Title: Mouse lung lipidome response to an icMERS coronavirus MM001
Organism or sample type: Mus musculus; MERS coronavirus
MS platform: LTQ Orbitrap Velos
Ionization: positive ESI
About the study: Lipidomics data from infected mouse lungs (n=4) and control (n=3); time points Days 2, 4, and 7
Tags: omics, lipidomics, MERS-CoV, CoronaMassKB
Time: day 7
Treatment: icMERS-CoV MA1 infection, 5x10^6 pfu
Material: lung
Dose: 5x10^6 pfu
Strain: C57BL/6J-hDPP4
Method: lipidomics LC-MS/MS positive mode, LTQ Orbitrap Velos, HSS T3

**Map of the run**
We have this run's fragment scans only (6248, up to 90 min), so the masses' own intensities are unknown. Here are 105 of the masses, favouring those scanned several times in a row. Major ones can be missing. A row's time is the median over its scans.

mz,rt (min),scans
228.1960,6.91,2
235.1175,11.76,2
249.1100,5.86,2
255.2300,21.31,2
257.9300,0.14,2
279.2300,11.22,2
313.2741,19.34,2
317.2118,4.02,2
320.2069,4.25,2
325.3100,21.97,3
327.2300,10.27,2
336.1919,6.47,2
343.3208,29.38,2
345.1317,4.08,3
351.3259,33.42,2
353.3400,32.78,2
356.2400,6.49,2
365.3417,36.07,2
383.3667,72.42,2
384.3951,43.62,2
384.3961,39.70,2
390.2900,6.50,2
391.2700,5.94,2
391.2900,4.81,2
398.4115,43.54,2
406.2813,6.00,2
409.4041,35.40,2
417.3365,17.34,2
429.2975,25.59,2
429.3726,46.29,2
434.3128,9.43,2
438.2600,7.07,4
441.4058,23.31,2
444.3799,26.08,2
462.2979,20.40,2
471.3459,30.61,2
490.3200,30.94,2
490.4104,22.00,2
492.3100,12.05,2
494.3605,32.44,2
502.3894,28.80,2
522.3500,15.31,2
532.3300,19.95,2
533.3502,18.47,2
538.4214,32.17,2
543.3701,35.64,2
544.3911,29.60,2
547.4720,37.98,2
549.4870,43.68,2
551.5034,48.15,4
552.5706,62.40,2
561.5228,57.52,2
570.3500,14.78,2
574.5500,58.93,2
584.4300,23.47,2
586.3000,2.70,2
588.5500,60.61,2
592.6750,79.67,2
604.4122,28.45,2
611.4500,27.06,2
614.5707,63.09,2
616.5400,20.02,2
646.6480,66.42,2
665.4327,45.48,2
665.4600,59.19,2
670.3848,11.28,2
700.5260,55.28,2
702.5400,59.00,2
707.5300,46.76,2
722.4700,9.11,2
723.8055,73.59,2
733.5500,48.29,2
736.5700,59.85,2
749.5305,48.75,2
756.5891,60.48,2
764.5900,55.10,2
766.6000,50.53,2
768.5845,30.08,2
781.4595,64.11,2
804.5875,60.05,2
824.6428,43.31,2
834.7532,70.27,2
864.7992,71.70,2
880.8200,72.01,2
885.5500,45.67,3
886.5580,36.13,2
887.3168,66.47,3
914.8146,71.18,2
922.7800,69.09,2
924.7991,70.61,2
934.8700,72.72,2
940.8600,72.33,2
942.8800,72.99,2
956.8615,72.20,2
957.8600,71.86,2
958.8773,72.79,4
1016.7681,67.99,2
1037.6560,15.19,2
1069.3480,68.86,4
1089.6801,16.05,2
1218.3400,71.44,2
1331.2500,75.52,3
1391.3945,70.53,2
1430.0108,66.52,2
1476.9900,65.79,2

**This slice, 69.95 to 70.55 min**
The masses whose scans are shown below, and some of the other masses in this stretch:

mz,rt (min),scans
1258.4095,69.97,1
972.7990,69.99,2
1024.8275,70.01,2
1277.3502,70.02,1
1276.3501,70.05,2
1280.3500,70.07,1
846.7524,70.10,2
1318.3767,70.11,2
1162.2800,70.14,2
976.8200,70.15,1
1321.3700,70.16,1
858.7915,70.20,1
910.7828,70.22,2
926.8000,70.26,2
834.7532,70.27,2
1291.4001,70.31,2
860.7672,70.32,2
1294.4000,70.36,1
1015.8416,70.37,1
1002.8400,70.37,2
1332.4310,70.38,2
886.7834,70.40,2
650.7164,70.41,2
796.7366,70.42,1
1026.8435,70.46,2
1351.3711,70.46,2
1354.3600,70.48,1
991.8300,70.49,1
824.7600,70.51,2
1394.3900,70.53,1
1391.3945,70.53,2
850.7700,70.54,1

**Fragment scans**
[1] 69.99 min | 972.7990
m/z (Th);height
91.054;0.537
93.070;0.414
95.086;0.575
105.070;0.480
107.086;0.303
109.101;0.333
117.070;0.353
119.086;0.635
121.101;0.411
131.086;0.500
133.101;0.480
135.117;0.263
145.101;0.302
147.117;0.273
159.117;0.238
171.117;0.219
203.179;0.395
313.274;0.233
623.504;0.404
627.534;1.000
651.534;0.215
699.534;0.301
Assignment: Level 3: TG 60:10 | C63H102O6 | [M+NH4]+. Only the total of carbons and double bonds is known.
Annotated peaks: 699.534: C47H71O4+; 651.534: C43H71O4+; 627.534: C41H71O4+; 623.504: C41H67O4+; 313.274: C19H37O3+; 203.179: C15H23+; 171.117: C13H15+; 159.117: C12H15+; 147.117: C11H15+; 145.101: C11H13+; 135.117: C10H15+; 133.101: C10H13+; 131.086: C10H11+; 121.101: C9H13+; 119.086: C9H11+; 117.070: C9H9+; 109.101: C8H13+; 107.086: C8H11+; 105.070: C8H9+; 95.086: C7H11+; 93.070: C7H9+; 91.054: C7H7+

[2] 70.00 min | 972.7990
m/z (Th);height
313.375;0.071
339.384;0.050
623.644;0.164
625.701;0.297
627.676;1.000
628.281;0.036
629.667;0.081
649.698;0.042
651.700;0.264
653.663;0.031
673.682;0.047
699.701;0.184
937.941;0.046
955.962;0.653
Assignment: Tentative composition C63H106NO6+.
Annotated peaks: 699.701: C48H91O2+; 673.682: C46H89O2+; 651.700: C44H91O2+; 627.676: C45H87+

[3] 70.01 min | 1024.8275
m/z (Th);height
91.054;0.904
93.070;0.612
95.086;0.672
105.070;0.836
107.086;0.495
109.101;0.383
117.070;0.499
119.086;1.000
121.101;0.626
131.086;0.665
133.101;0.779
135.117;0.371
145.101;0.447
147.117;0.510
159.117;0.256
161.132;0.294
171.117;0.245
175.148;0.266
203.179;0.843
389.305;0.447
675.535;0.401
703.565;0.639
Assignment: Tentative composition C67H110NO6+.
Annotated peaks: 703.565: C47H75O4+; 675.535: C45H71O4+; 389.305: C25H41O3+; 203.179: C15H23+; 175.148: C13H19+; 171.117: C13H15+; 161.132: C12H17+; 159.117: C12H15+; 147.117: C11H15+; 145.101: C11H13+; 135.117: C10H15+; 133.101: C10H13+; 131.086: C10H11+; 121.101: C9H13+; 119.086: C9H11+; 117.070: C9H9+; 109.101: C8H13+; 107.086: C8H11+; 105.070: C8H9+; 95.086: C7H11+; 93.070: C7H9+; 91.054: C7H7+

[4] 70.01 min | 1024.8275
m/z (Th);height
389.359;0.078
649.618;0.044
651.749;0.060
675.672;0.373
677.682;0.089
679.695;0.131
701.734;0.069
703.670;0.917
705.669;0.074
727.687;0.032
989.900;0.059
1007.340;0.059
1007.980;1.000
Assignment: Tentative composition C67H110NO6+. A better scan would help confirm this.

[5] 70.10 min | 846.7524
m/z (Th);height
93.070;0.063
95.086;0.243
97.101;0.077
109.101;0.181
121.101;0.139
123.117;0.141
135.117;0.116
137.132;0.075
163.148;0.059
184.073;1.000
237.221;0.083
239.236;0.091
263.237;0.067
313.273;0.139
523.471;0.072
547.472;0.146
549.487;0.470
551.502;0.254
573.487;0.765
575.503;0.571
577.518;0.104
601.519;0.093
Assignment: triacylglycerol; TG 50:3; C53H96O6; [M+NH4]+. Sum composition; the individual chains are not resolved.
Annotated peaks: 601.519: C39H69O4+; 577.518: C37H69O4+; 575.503: C37H67O4+; 573.487: C37H65O4+; 551.502: C35H67O4+; 549.487: C35H65O4+; 547.472: C35H63O4+; 523.471: C33H63O4+; 313.273: C19H37O3+; 263.237: C18H31O+; 239.236: C16H31O+; 237.221: C16H29O+; 163.148: C12H19+; 137.132: C10H17+; 135.117: C10H15+; 123.117: C9H15+; 121.101: C9H13+; 109.101: C8H13+; 97.101: C7H13+; 95.086: C7H11+; 93.070: C7H9+

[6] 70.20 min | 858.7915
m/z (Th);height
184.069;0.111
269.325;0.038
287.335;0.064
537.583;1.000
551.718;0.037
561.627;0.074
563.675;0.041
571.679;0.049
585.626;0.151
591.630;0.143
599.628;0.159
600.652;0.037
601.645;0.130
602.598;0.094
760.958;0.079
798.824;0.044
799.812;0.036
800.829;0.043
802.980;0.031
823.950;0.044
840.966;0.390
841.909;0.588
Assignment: Tentative composition C55H104NO5+.

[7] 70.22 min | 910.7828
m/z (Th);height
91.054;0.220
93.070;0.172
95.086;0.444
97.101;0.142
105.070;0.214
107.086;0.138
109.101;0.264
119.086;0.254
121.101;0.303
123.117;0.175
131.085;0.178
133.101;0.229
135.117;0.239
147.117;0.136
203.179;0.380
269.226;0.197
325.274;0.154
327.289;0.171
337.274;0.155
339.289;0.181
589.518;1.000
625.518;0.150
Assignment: [M+NH4]+ of TG 55:6, C58H100O6 (rule-based lipid annotation).
Annotated peaks: 625.518: C41H69O4+; 589.518: C38H69O4+; 339.289: C21H39O3+; 337.274: C21H37O3+; 327.289: C20H39O3+; 325.274: C20H37O3+; 269.226: C20H29+; 203.179: C15H23+; 147.117: C11H15+; 135.117: C10H15+; 133.101: C10H13+; 131.085: C10H11+; 123.117: C9H15+; 121.101: C9H13+; 119.086: C9H11+; 109.101: C8H13+; 107.086: C8H11+; 105.070: C8H9+; 97.101: C7H13+; 95.086: C7H11+; 93.070: C7H9+; 91.054: C7H7+

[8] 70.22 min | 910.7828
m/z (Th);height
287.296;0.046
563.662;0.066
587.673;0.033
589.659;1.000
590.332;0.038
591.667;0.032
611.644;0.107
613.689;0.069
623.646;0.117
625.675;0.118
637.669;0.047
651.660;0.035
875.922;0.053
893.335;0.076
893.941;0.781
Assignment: The ion is C58H104NO6+. A better scan would help confirm this.

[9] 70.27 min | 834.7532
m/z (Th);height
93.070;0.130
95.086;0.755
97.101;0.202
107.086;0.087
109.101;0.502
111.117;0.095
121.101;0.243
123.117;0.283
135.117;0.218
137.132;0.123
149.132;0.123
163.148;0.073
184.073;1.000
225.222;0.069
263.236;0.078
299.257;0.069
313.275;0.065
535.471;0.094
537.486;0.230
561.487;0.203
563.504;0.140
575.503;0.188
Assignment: Lipid: TG 49:2 (C52H96O6, [M+NH4]+).
Annotated peaks: 575.503: C37H67O4+; 563.504: C36H67O4+; 561.487: C36H65O4+; 537.486: C34H65O4+; 535.471: C34H63O4+; 313.275: C19H37O3+; 299.257: C18H35O3+; 263.236: C18H31O+; 225.222: C15H29O+; 163.148: C12H19+; 149.132: C11H17+; 137.132: C10H17+; 135.117: C10H15+; 123.117: C9H15+; 121.101: C9H13+; 111.117: C8H15+; 109.101: C8H13+; 107.086: C8H11+; 97.101: C7H13+; 95.086: C7H11+; 93.070: C7H9+

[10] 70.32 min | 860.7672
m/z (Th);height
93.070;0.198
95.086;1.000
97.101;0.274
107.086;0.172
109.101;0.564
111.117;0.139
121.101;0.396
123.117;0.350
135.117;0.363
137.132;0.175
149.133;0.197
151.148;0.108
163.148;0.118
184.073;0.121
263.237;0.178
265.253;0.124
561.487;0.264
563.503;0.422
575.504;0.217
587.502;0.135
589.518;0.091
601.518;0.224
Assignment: [M+NH4]+ of TG 51:3, C54H98O6 (rule-based lipid annotation).
Annotated peaks: 601.518: C39H69O4+; 589.518: C38H69O4+; 587.502: C38H67O4+; 575.504: C37H67O4+; 563.503: C36H67O4+; 561.487: C36H65O4+; 265.253: C18H33O+; 263.237: C18H31O+; 163.148: C12H19+; 151.148: C11H19+; 149.133: C11H17+; 137.132: C10H17+; 135.117: C10H15+; 123.117: C9H15+; 121.101: C9H13+; 111.117: C8H15+; 109.101: C8H13+; 107.086: C8H11+; 97.101: C7H13+; 95.086: C7H11+; 93.070: C7H9+

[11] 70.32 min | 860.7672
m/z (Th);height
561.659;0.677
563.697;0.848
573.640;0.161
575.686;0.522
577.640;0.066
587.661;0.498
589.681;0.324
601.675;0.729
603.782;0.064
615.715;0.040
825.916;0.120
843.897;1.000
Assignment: The ion is C54H102NO6+. A better scan would help confirm this.

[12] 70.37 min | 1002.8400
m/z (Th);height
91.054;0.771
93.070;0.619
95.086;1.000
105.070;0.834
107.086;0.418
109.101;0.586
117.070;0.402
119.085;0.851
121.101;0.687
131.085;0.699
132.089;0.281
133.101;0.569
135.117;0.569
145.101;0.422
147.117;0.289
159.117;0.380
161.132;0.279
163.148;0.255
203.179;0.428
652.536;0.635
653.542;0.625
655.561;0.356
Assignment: The ion is C65H112NO6+. Likely class: Glycerolipids.
Annotated peaks: 653.542: C42H71NO4+•; 203.179: C15H23+; 163.148: C12H19+; 161.132: C12H17+; 159.117: C12H15+; 147.117: C11H15+; 145.101: C11H13+; 135.117: C10H15+; 133.101: C10H13+; 131.085: C10H11+; 121.101: C9H13+; 119.085: C9H11+; 117.070: C9H9+; 109.101: C8H13+; 107.086: C8H11+; 105.070: C8H9+; 95.086: C7H11+; 93.070: C7H9+; 91.054: C7H7+

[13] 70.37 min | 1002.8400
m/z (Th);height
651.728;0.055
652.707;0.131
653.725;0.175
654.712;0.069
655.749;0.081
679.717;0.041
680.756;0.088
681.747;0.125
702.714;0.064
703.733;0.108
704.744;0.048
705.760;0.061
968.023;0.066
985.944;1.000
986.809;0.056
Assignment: The ion is C65H112NO6+. A better scan would help confirm this. Some main peaks are unassigned, so the spectrum may be mixed.

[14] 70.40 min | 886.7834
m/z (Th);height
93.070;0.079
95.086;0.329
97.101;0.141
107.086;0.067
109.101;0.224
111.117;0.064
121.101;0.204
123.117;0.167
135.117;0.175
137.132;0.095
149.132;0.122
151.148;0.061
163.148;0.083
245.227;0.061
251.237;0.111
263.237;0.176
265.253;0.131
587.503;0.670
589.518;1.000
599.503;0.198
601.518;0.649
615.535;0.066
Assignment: Lipid: TG 53:4 (C56H100O6, [M+NH4]+).
Annotated peaks: 615.535: C40H71O4+; 601.518: C39H69O4+; 599.503: C39H67O4+; 589.518: C38H69O4+; 587.503: C38H67O4+; 265.253: C18H33O+; 263.237: C18H31O+; 251.237: C17H31O+; 245.227: C18H29+; 163.148: C12H19+; 151.148: C11H19+; 149.132: C11H17+; 137.132: C10H17+; 135.117: C10H15+; 123.117: C9H15+; 121.101: C9H13+; 111.117: C8H15+; 109.101: C8H13+; 107.086: C8H11+; 97.101: C7H13+; 95.086: C7H11+; 93.070: C7H9+

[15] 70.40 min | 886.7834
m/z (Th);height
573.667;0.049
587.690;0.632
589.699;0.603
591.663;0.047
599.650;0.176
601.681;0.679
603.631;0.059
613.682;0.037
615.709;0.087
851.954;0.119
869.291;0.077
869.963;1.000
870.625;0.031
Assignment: Tentative composition C56H104NO6+.

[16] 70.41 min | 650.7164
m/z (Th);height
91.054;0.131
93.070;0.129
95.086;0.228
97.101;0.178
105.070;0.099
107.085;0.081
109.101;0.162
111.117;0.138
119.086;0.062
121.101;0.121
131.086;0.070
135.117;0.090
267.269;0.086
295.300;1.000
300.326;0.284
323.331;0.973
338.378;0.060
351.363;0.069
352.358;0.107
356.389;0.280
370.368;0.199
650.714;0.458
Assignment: Fragments with one fitting formula: 135.117 C10H15+, 131.086 C10H11+, 121.101 C9H13+, 119.086 C9H11+, 111.117 C8H15+, 109.101 C8H13+, 107.085 C8H11+, 105.070 C8H9+, 97.101 C7H13+, 95.086 C7H11+, 93.070 C7H9+, 91.054 C7H7+. Candidate ion formulas, none certain: C44H92NO+ 0.35.

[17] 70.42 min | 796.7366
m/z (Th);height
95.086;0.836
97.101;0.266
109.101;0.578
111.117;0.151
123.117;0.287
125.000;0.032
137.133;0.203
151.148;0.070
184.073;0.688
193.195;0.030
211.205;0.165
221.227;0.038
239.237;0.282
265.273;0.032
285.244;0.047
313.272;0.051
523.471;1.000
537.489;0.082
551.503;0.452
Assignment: Lipid: TG 46:0 (C49H94O6, [M+NH4]+).
Annotated peaks: 551.503: C35H67O4+; 537.489: C34H65O4+; 523.471: C33H63O4+; 313.272: C19H37O3+; 285.244: C17H33O3+; 239.237: C16H31O+; 211.205: C14H27O+; 151.148: C11H19+; 137.133: C10H17+; 123.117: C9H15+; 111.117: C8H15+; 109.101: C8H13+; 97.101: C7H13+; 95.086: C7H11+

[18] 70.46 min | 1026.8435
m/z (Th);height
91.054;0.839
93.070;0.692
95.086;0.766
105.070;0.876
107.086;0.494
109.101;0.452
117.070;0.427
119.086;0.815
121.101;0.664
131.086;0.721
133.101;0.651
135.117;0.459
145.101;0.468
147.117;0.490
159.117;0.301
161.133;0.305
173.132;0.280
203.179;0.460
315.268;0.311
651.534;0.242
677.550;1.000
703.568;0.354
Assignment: C67H112NO6+; most likely C67H108O6 as [M+NH4]+. No structure assigned. Likely class: Glycerolipids.
Annotated peaks: 703.568: C47H75O4+; 677.550: C45H73O4+; 651.534: C43H71O4+; 315.268: C22H35O+; 203.179: C15H23+; 173.132: C13H17+; 161.133: C12H17+; 159.117: C12H15+; 147.117: C11H15+; 145.101: C11H13+; 135.117: C10H15+; 133.101: C10H13+; 131.086: C10H11+; 121.101: C9H13+; 119.086: C9H11+; 117.070: C9H9+; 109.101: C8H13+; 107.086: C8H11+; 105.070: C8H9+; 95.086: C7H11+; 93.070: C7H9+; 91.054: C7H7+

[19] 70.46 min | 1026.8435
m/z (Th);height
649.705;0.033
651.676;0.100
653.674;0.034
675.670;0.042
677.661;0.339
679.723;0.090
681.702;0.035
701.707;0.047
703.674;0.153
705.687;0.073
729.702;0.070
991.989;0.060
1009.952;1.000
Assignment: The ion is C67H112NO6+. A better scan would help confirm this. Some main peaks are unassigned, so the spectrum may be mixed.

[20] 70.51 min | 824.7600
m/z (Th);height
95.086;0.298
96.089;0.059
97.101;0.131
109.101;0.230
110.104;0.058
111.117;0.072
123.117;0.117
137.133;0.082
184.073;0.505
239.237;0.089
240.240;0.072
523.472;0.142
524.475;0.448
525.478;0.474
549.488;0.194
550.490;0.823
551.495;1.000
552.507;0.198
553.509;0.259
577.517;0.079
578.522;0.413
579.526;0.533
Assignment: Fragments with one fitting formula: 137.133 C10H17+, 123.117 C9H15+, 111.117 C8H15+, 109.101 C8H13+, 97.101 C7H13+, 95.086 C7H11+.

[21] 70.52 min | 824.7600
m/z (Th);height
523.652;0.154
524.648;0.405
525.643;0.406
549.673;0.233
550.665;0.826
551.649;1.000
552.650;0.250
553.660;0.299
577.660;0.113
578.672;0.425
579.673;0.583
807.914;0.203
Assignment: Tentative composition C51H100NO6+. The selected precursor is its M+2 isotope peak.

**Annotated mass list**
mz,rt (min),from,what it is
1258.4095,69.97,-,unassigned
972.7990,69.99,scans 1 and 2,"TG 60:10, C63H102O6 [M+NH4]+"
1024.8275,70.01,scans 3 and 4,tentatively C67H110NO6+
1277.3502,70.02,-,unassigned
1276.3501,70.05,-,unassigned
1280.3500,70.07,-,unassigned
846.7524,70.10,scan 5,"TG 50:3, C53H96O6 [M+NH4]+"
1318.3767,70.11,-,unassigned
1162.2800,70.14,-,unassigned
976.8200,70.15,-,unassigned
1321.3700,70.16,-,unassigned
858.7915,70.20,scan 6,tentatively C55H104NO5+
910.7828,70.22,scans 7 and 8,"TG 55:6, C58H100O6 [M+NH4]+"
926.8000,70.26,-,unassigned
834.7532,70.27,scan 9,"TG 49:2, C52H96O6 [M+NH4]+"
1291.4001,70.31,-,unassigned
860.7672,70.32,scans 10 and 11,"TG 51:3, C54H98O6 [M+NH4]+"
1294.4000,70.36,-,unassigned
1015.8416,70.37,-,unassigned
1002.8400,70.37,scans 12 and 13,C65H112NO6+
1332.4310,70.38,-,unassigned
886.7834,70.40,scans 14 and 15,"TG 53:4, C56H100O6 [M+NH4]+"
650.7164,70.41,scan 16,unassigned
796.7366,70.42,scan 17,"TG 46:0, C49H94O6 [M+NH4]+"
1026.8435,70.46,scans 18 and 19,probably C67H108O6 [M+NH4]+
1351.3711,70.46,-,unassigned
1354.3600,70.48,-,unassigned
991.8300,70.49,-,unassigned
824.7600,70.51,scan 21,perhaps an isotope peak of C51H100NO6+
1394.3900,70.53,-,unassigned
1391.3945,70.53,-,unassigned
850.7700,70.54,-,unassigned